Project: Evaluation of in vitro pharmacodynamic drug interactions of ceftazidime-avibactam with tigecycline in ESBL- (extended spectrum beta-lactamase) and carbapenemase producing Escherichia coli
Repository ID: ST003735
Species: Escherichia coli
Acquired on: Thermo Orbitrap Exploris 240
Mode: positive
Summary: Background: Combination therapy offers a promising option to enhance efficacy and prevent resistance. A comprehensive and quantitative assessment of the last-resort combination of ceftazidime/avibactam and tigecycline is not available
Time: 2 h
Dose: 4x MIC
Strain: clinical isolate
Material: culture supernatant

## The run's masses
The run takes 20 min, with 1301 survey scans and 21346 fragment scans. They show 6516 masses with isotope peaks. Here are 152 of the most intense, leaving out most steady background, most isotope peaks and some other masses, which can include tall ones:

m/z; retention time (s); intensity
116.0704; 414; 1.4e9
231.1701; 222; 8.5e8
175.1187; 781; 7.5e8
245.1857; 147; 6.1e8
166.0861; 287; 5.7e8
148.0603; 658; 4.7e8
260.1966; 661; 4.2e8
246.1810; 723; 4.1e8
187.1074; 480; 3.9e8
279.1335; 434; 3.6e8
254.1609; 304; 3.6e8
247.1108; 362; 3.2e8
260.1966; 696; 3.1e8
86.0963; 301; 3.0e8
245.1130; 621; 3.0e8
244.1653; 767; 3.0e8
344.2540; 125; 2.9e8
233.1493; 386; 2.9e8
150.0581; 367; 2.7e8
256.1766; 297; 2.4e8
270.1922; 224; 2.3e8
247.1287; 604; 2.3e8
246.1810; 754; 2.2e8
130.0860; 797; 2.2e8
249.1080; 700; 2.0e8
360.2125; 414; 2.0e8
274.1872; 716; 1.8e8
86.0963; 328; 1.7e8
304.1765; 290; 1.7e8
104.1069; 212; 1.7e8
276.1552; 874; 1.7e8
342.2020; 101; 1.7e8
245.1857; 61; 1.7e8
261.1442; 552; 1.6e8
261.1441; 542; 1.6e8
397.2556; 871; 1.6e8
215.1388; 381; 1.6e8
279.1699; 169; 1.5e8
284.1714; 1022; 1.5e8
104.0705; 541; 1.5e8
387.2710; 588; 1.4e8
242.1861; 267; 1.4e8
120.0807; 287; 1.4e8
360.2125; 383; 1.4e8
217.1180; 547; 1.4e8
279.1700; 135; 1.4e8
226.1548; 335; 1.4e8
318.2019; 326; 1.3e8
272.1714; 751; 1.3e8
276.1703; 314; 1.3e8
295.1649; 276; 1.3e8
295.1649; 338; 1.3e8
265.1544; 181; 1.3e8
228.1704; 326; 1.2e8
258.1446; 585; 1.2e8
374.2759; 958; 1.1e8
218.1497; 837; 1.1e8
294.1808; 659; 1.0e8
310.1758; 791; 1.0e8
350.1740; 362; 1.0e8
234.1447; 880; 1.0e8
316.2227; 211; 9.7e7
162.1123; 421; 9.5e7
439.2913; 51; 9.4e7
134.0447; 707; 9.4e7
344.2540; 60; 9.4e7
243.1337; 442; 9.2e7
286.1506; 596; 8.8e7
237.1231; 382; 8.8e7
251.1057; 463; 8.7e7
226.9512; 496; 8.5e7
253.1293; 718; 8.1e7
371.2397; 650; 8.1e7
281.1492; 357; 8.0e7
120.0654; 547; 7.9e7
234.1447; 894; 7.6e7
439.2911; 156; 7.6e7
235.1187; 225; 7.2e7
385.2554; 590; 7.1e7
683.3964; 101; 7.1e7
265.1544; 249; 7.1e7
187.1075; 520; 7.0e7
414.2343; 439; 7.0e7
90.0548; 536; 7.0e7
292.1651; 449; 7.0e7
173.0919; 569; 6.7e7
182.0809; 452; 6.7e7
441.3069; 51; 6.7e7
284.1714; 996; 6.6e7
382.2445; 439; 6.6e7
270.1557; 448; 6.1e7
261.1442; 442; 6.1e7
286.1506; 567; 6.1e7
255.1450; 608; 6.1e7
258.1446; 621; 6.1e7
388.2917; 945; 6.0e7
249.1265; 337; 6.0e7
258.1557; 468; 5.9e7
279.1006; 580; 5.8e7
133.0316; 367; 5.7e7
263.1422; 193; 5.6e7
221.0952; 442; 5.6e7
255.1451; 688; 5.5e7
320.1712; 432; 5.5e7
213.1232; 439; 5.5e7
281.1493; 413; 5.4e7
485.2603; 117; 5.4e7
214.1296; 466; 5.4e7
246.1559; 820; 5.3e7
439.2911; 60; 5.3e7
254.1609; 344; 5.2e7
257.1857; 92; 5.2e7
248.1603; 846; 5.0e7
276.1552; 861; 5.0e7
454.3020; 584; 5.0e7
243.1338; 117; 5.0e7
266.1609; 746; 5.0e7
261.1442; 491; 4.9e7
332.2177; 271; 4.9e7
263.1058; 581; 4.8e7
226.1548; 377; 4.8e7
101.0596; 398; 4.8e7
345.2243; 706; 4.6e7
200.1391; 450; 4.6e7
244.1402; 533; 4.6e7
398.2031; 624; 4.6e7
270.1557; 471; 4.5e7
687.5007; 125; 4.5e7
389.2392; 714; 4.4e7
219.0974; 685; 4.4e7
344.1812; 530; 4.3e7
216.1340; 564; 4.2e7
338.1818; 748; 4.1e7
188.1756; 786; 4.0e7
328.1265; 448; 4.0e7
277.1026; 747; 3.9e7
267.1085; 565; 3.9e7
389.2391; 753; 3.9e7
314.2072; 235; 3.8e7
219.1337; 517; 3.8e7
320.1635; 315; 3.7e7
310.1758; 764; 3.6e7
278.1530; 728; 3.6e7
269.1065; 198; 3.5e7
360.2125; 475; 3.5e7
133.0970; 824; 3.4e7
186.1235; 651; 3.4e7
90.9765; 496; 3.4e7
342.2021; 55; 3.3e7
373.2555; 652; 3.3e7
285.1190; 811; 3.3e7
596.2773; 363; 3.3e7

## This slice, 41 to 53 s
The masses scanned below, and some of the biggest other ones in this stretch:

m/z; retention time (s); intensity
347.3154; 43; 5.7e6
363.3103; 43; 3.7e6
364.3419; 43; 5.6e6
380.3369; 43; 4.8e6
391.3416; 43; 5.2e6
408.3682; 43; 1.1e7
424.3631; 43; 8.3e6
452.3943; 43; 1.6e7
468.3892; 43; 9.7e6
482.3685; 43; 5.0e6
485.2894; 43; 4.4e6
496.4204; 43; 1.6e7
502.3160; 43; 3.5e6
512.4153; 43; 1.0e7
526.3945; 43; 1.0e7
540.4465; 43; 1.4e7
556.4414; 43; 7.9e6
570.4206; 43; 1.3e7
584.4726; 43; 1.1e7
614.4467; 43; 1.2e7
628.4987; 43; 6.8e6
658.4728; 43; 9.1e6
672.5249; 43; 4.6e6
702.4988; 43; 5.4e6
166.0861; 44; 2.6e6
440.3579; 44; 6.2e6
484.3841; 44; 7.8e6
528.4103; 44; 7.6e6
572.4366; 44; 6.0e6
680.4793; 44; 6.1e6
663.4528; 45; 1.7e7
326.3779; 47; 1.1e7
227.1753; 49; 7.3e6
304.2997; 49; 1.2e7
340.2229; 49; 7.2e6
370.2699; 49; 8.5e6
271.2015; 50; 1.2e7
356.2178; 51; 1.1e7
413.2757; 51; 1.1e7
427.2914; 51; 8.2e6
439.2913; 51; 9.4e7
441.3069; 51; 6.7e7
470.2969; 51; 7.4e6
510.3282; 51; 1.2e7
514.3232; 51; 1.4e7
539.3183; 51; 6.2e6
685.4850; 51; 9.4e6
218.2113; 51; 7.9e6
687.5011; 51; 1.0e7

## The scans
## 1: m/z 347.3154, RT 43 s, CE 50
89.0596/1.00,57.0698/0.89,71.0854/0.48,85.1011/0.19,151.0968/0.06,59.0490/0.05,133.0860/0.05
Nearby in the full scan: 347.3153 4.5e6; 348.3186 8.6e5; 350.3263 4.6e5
Tentatively 2-[2-(2-tetradecoxyethoxy)ethoxy]ethanol, CCCCCCCCCCCCCCOCCOCCOCCO or a related isomer (C20H42O4, [M+H]+). Estimated probability 0.70. Likely class: Organooxygen compounds.
Peaks:
m/z 57.0698 C4H9+
m/z 59.0490 C3H7O+
m/z 71.0854 C5H11+
m/z 85.1011 C6H13+
m/z 151.0968 C6H15O4+

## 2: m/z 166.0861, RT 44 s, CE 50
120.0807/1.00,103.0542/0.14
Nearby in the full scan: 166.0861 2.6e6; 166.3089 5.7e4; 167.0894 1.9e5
Phenylalanine, C9H11NO2, [M+H]+, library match (level 2). SMILES NC(Cc1ccccc1)C(=O)O. Belongs to Organic acids and derivatives / Carboxylic acids and derivatives.
Peaks:
m/z 103.0542 C8H7+ (loss of CH5NO2)
m/z 120.0807 C8H10N+ (loss of CH2O2)

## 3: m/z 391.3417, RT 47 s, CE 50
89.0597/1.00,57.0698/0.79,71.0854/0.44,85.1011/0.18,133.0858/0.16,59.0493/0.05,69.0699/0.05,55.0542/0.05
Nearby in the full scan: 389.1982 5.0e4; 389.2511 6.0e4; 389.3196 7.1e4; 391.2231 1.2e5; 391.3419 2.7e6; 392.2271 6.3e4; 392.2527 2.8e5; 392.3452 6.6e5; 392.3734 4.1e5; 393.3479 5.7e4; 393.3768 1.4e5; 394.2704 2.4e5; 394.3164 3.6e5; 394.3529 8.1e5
Tentatively 2-[2-[2-(2-tetradecoxyethoxy)ethoxy]ethoxy]ethanol, CCCCCCCCCCCCCCOCCOCCOCCOCCO or a related isomer (C22H46O5, [M+H]+). Estimated probability 0.64. Likely class: Organooxygen compounds.
Peaks:
m/z 55.0542 C4H7+
m/z 57.0698 C4H9+
m/z 59.0493 C3H7O+
m/z 69.0699 C5H9+
m/z 71.0854 C5H11+
m/z 85.1011 C6H13+

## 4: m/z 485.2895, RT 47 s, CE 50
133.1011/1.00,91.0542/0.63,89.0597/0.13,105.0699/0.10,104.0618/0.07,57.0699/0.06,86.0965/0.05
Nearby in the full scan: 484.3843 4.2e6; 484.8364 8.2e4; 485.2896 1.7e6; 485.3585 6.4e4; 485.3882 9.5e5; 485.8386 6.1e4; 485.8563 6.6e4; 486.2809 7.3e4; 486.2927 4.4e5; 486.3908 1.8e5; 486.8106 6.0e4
Likely CCCc1ccc(C2OC(C(O)CO)C3OC(c4ccc(CCC)cc4)OC(CCC)C3O2)cc1 (C29H40O6, [M+H]+). Estimated probability 0.86. Likely class: Benzene and substituted derivatives.
Candidates for C29H40O6 [M+H]+, with the chance of each:
0.86 CCCc1ccc(C2OC(C(O)CO)C3OC(c4ccc(CCC)cc4)OC(CCC)C3O2)cc1
0.14 other
Peaks:
m/z 57.0699 C4H9+
m/z 91.0542 C7H7+ benzyl/tropylium
m/z 105.0699 C8H9+
m/z 133.1011 C10H13+

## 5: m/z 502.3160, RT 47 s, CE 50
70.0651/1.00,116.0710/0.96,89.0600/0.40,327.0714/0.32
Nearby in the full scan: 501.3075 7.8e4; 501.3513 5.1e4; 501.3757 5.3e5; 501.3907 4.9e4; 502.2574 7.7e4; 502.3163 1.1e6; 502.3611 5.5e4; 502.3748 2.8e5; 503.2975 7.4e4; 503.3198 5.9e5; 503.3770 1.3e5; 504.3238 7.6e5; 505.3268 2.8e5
Comes out with scan 4, and together they fit one molecule, C29H40O6, as [M+H]+ there and [M+NH4]+ here. The ion is then C29H44NO6+.
Peaks:
m/z 70.0651 C4H8N+
m/z 116.0710 C5H10NO2+

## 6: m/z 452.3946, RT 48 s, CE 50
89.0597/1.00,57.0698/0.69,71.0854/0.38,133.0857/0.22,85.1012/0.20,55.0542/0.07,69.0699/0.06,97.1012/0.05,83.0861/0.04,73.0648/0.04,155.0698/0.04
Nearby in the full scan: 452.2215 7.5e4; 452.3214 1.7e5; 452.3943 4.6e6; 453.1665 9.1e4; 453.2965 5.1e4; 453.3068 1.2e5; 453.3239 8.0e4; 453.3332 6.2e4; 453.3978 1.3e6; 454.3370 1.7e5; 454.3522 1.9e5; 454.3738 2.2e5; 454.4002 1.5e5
Tentatively CCCCCCCCCCCCCCOCCOCCOCCOCCOCCO or a related isomer (C24H50O6, [M+NH4]+). Estimated probability 0.52. Likely class: Organooxygen compounds.
Peaks:
m/z 55.0542 C4H7+
m/z 57.0698 C4H9+
m/z 69.0699 C5H9+
m/z 71.0854 C5H11+
m/z 73.0648 C4H9O+
m/z 83.0861 C6H11+
m/z 85.1012 C6H13+
m/z 97.1012 C7H13+
m/z 155.0698 C8H11O3+

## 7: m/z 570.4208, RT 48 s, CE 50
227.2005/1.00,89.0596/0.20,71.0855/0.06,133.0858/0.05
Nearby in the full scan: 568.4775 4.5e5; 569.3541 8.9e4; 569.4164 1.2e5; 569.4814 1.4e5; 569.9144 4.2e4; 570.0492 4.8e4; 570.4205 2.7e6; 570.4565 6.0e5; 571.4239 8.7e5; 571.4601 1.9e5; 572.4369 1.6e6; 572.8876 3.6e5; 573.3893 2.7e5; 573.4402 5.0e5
Likely CCCCCCCCCCCC(=O)OCCOCCOCCOCCOCCOCCOCCOCCO or a close isomer (C28H56O10, [M+NH4]+). Estimated probability 0.74. Likely class: Fatty Acyls.
Peaks:
m/z 71.0855 C5H11+
m/z 89.0596 C4H9O2+
m/z 133.0858 C6H13O3+
m/z 227.2005 C14H27O2+

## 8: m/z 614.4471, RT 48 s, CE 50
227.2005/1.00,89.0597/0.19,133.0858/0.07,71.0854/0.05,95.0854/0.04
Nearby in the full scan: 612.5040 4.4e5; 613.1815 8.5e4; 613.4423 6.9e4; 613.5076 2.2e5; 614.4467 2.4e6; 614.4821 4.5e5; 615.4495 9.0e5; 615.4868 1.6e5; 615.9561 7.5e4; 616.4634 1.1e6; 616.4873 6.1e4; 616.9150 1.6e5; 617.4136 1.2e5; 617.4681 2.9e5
Tentatively CCCCCCCCCCCC(=O)OCCOCCOCCOCCOCCOCCOCCOCCOCCO or a related isomer (C30H60O11, [M+NH4]+). Estimated probability 0.66. Likely class: Fatty Acyls.
Peaks:
m/z 71.0854 C5H11+
m/z 89.0597 C4H9O2+
m/z 95.0854 C7H11+
m/z 133.0858 C6H13O3+
m/z 227.2005 C14H27O2+

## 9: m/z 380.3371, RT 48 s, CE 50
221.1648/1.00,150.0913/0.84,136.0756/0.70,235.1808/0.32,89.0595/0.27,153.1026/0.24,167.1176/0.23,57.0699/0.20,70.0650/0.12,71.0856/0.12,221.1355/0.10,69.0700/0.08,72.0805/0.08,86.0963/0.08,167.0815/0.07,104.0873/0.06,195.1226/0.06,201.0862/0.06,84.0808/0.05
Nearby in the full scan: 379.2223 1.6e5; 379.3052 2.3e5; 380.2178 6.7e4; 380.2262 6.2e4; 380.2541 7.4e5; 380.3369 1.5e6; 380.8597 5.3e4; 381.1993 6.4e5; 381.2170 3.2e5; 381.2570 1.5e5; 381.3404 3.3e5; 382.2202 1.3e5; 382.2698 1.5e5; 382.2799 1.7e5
Ion formula probably C20H46NO5+. This scan alone may not settle the call.

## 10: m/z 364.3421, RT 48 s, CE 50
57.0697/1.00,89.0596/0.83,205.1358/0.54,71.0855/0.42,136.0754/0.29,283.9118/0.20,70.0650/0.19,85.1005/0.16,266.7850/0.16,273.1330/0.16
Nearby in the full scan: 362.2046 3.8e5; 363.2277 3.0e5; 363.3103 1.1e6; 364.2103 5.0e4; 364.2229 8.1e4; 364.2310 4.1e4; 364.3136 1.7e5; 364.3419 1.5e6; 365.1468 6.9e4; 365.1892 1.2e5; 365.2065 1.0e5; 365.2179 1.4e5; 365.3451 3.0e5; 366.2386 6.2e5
Comes out with scan 1, and together they fit one molecule, C20H42O4, as [M+H]+ there and [M+NH4]+ here. Tentatively 2-[2-(2-tetradecoxyethoxy)ethoxy]ethanol, CCCCCCCCCCCCCCOCCOCCOCCO or a related isomer (C20H42O4, [M+NH4]+). Estimated probability 0.64. Likely class: Organooxygen compounds.
Peaks:
m/z 57.0697 C4H9+
m/z 71.0855 C5H11+
m/z 85.1005 C6H13+

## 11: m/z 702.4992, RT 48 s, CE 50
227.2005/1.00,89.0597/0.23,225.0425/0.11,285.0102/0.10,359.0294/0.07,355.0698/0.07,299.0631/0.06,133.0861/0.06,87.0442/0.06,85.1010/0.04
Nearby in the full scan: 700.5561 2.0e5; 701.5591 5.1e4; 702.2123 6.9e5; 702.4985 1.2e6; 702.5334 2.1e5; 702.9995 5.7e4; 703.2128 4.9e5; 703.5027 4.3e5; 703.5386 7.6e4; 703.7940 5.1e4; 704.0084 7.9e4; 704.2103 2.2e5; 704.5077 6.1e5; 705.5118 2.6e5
Tentatively CCCCCCCCCCCC(=O)OCCOCCOCCOCCOCCOCCOCCOCCOCCOCCOCCO or a related isomer (C34H68O13, [M+NH4]+). Estimated probability 0.62.
Peaks:
m/z 85.1010 C6H13+
m/z 87.0442 C4H7O2+
m/z 89.0597 C4H9O2+
m/z 133.0861 C6H13O3+
m/z 227.2005 C14H27O2+

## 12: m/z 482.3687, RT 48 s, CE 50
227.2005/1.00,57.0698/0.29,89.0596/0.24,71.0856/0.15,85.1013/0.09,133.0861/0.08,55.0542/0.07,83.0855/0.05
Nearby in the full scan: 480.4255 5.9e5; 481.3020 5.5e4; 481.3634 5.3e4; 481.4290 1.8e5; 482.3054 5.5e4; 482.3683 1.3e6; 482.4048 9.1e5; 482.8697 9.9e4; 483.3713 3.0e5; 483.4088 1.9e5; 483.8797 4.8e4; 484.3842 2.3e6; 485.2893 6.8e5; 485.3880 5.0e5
Tentatively CCCCCCCCCCCC(=O)OCCOCCOCCOCCOCCOCCO or a related isomer (C24H48O8, [M+NH4]+). Estimated probability 0.64. Likely class: Fatty Acyls.
Peaks:
m/z 55.0542 C4H7+
m/z 57.0698 C4H9+
m/z 71.0856 C5H11+
m/z 83.0855 C6H11+
m/z 85.1013 C6H13+
m/z 89.0596 C4H9O2+
m/z 133.0861 C6H13O3+
m/z 227.2005 C14H27O2+

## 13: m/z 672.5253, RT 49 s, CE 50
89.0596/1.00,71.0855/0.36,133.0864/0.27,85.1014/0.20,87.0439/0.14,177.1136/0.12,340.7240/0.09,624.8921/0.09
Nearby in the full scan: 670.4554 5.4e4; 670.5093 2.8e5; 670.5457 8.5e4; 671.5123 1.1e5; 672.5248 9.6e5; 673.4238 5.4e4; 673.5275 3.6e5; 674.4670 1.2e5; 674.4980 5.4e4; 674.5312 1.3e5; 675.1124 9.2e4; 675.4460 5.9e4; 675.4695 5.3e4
Tentatively CCCCCCCCCCCCCCOCCOCCOCCOCCOCCOCCOCCOCCOCCOCCO or a related isomer (C34H70O11, [M+NH4]+). Estimated probability 0.58. Likely class: Organooxygen compounds.
Peaks:
m/z 71.0855 C5H11+
m/z 85.1014 C6H13+
m/z 87.0439 C4H7O2+
m/z 89.0596 C4H9O2+
m/z 133.0864 C6H13O3+

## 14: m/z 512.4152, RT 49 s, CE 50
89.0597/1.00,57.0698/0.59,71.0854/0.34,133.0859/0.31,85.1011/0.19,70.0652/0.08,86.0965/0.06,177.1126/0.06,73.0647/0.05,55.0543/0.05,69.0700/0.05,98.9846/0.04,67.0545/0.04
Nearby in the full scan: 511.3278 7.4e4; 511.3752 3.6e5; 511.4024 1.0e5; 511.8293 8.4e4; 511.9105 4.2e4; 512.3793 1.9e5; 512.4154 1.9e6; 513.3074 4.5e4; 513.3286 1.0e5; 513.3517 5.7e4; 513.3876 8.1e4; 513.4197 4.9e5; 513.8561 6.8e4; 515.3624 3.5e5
Tentatively Dodecylheptaglycol, CCCCCCCCCCCCOCCOCCOCCOCCOCCOCCOCCO or a related isomer (C26H54O8, [M+NH4]+). Estimated probability 0.52. Likely class: Organooxygen compounds.
Peaks:
m/z 55.0543 C4H7+
m/z 57.0698 C4H9+
m/z 67.0545 C5H7+
m/z 69.0700 C5H9+
m/z 71.0854 C5H11+
m/z 73.0647 C4H9O+
m/z 85.1011 C6H13+
m/z 89.0597 C4H9O2+
m/z 133.0859 C6H13O3+
m/z 177.1126 C8H17O4+

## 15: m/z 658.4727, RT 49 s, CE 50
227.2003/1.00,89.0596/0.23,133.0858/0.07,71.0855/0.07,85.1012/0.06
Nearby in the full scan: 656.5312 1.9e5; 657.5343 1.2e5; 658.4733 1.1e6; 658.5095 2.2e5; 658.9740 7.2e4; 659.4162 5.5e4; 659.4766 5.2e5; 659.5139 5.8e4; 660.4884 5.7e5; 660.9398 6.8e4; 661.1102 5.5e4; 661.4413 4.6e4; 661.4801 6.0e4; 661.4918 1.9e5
Likely CCCCCCCCCCCC(=O)OCCOCCOCCOCCOCCOCCOCCOCCOCCOCCO or a close isomer (C32H64O12, [M+NH4]+). Estimated probability 0.74. Likely class: Fatty Acyls.
Peaks:
m/z 71.0855 C5H11+
m/z 85.1012 C6H13+
m/z 89.0596 C4H9O2+
m/z 133.0858 C6H13O3+
m/z 227.2003 C14H27O2+

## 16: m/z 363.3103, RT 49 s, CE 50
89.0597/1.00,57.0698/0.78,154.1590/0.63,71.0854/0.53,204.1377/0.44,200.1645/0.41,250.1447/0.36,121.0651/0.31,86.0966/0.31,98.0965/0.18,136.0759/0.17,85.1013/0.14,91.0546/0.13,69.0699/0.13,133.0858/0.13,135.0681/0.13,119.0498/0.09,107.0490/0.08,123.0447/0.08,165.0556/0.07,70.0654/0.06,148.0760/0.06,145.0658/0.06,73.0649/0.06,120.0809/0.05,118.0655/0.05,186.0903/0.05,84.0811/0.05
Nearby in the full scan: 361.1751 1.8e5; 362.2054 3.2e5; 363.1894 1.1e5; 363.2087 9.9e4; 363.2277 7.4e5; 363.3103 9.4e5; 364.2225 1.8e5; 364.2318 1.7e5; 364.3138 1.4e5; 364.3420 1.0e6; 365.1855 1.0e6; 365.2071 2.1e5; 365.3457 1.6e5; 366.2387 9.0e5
Low-mass fragments fit 154.1590 C10H20N+, 136.0759 C8H10NO+, 133.0858 C6H13O3+, 121.0651 C8H9O+, 107.0490 C7H7O+, 98.0965 C6H12N+, 91.0546 C7H7+, 89.0597 C4H9O2+, 86.0966 C5H12N+, 85.1013 C6H13+, 73.0649 C4H9O+, 71.0854 C5H11+, 70.0654 C4H8N+, 69.0699 C5H9+, 57.0698 C4H9+. No formula scored well. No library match. The spectrum may be mixed.

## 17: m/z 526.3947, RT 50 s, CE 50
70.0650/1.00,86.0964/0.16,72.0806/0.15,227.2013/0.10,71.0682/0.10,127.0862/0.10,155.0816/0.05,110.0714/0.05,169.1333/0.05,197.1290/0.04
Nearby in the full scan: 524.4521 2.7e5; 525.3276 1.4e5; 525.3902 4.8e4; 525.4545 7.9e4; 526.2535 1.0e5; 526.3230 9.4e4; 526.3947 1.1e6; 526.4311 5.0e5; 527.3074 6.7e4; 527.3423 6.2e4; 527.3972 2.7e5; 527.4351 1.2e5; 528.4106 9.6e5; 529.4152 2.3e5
The ion is C26H56NO9+. Estimated probability 0.98. Likely class: Fatty Acyls. This scan alone may not settle the call.
Peaks:
m/z 227.2013 C14H27O2+

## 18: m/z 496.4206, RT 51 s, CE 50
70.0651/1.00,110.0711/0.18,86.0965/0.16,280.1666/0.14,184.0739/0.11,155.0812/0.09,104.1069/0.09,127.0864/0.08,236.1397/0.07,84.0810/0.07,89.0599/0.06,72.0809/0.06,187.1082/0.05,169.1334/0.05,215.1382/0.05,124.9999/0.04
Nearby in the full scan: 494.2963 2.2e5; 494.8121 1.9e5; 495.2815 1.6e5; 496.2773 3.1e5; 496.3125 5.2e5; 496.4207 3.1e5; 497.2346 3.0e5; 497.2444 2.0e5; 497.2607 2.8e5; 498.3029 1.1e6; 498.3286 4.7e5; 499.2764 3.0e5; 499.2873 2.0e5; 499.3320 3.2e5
Ion formula probably C26H58NO7+. This scan alone may not settle the call. Estimated probability 0.81. The spectrum may be mixed.

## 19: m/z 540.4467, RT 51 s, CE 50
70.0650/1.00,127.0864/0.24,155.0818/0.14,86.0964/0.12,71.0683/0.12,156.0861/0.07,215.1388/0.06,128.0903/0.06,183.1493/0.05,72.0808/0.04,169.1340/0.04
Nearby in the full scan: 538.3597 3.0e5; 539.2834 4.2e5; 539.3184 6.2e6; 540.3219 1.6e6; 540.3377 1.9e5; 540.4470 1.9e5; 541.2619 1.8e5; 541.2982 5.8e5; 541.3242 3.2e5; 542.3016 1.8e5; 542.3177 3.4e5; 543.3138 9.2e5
Ion formula probably C28H62NO8+. Estimated probability 0.83. Likely class: Organooxygen compounds. This scan alone may not settle the call. The spectrum may be mixed.

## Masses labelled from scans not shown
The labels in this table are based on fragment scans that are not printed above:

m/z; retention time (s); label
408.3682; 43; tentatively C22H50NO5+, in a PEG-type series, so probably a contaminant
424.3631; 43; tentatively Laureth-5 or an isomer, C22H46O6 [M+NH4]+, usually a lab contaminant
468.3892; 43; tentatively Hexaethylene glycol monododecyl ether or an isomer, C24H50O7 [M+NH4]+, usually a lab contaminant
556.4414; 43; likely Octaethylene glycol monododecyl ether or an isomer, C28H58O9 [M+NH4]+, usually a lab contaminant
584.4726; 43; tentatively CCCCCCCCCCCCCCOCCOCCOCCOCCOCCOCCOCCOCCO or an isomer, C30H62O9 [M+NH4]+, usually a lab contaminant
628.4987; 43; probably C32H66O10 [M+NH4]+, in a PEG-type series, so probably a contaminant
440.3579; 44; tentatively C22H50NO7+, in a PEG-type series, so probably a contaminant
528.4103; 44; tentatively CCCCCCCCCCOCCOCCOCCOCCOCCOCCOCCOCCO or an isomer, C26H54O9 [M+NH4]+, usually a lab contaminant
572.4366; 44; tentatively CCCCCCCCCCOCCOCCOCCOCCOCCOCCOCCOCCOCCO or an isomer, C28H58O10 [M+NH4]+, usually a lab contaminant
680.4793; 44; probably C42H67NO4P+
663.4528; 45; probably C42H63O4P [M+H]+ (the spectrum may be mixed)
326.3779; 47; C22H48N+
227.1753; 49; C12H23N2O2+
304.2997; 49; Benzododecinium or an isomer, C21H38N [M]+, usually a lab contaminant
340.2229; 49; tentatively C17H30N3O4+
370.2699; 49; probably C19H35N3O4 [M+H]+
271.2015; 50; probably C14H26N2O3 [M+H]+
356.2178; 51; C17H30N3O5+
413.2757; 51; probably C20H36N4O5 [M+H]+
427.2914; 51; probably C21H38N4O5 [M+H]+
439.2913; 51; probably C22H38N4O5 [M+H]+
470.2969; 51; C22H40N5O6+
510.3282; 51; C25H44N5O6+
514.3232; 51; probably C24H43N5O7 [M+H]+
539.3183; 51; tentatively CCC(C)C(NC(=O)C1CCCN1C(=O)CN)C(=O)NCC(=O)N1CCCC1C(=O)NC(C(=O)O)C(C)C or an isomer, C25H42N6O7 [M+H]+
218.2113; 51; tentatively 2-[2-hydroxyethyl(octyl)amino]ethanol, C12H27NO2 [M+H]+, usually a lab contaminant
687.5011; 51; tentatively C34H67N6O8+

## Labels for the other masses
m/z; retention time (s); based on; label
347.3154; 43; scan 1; tentatively 2-[2-(2-tetradecoxyethoxy)ethoxy]ethanol or an isomer, C20H42O4 [M+H]+, usually a lab contaminant
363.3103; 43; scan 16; unknown
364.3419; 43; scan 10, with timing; probably [M+NH4]+ of the molecule that gives 347.3154 (tentatively 2-[2-(2-tetradecoxyethoxy)ethoxy]ethanol or an isomer), usually a lab contaminant
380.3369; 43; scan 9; tentatively C20H46NO5+, in a PEG-type series, so probably a contaminant
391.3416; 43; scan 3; tentatively 2-[2-[2-(2-tetradecoxyethoxy)ethoxy]ethoxy]ethanol or an isomer, C22H46O5 [M+H]+, usually a lab contaminant
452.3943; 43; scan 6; tentatively CCCCCCCCCCCCCCOCCOCCOCCOCCOCCO or an isomer, C24H50O6 [M+NH4]+, usually a lab contaminant
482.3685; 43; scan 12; tentatively CCCCCCCCCCCC(=O)OCCOCCOCCOCCOCCOCCO or an isomer, C24H48O8 [M+NH4]+, usually a lab contaminant
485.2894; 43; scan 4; likely CCCc1ccc(C2OC(C(O)CO)C3OC(c4ccc(CCC)cc4)OC(CCC)C3O2)cc1, C29H40O6 [M+H]+
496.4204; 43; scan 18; tentatively C26H58NO7+ (the spectrum may be mixed), in a PEG-type series, so probably a contaminant
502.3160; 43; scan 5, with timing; probably [M+NH4]+ of the molecule that gives 485.2894 (C29H40O6)
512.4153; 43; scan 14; tentatively Dodecylheptaglycol or an isomer, C26H54O8 [M+NH4]+, usually a lab contaminant
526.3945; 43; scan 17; probably C26H56NO9+, in a PEG-type series, so probably a contaminant
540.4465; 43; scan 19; tentatively C28H62NO8+ (the spectrum may be mixed), in a PEG-type series, so probably a contaminant
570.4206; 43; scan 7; likely CCCCCCCCCCCC(=O)OCCOCCOCCOCCOCCOCCOCCOCCO or an isomer, C28H56O10 [M+NH4]+, usually a lab contaminant
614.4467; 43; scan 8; tentatively CCCCCCCCCCCC(=O)OCCOCCOCCOCCOCCOCCOCCOCCOCCO or an isomer, C30H60O11 [M+NH4]+, usually a lab contaminant
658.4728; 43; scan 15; likely CCCCCCCCCCCC(=O)OCCOCCOCCOCCOCCOCCOCCOCCOCCOCCO or an isomer, C32H64O12 [M+NH4]+, usually a lab contaminant
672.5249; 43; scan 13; tentatively CCCCCCCCCCCCCCOCCOCCOCCOCCOCCOCCOCCOCCOCCOCCO or an isomer, C34H70O11 [M+NH4]+, usually a lab contaminant
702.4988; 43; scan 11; tentatively CCCCCCCCCCCC(=O)OCCOCCOCCOCCOCCOCCOCCOCCOCCOCCOCCO or an isomer, C34H68O13 [M+NH4]+, usually a lab contaminant
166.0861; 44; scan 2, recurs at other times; putatively Phenylalanine, C9H11NO2 [M+H]+ (perhaps background, or a peak's tail)
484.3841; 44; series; probably a PEG-type polymer or detergent, one of a series with steps of C2H4O
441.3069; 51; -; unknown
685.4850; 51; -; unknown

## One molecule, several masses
- At 43 s, 2 masses probably come from one molecule, likely CCCc1ccc(C2OC(C(O)CO)C3OC(c4ccc(CCC)cc4)OC(CCC)C3O2)cc1 (C29H40O6): 485.2894 [M+H]+ and 502.3160 [M+NH4]+.
- At 43 s, 2 masses probably come from one molecule, tentatively 2-[2-(2-tetradecoxyethoxy)ethoxy]ethanol or an isomer (C20H42O4), usually a lab contaminant: 347.3154 [M+H]+ and 364.3419 [M+NH4]+.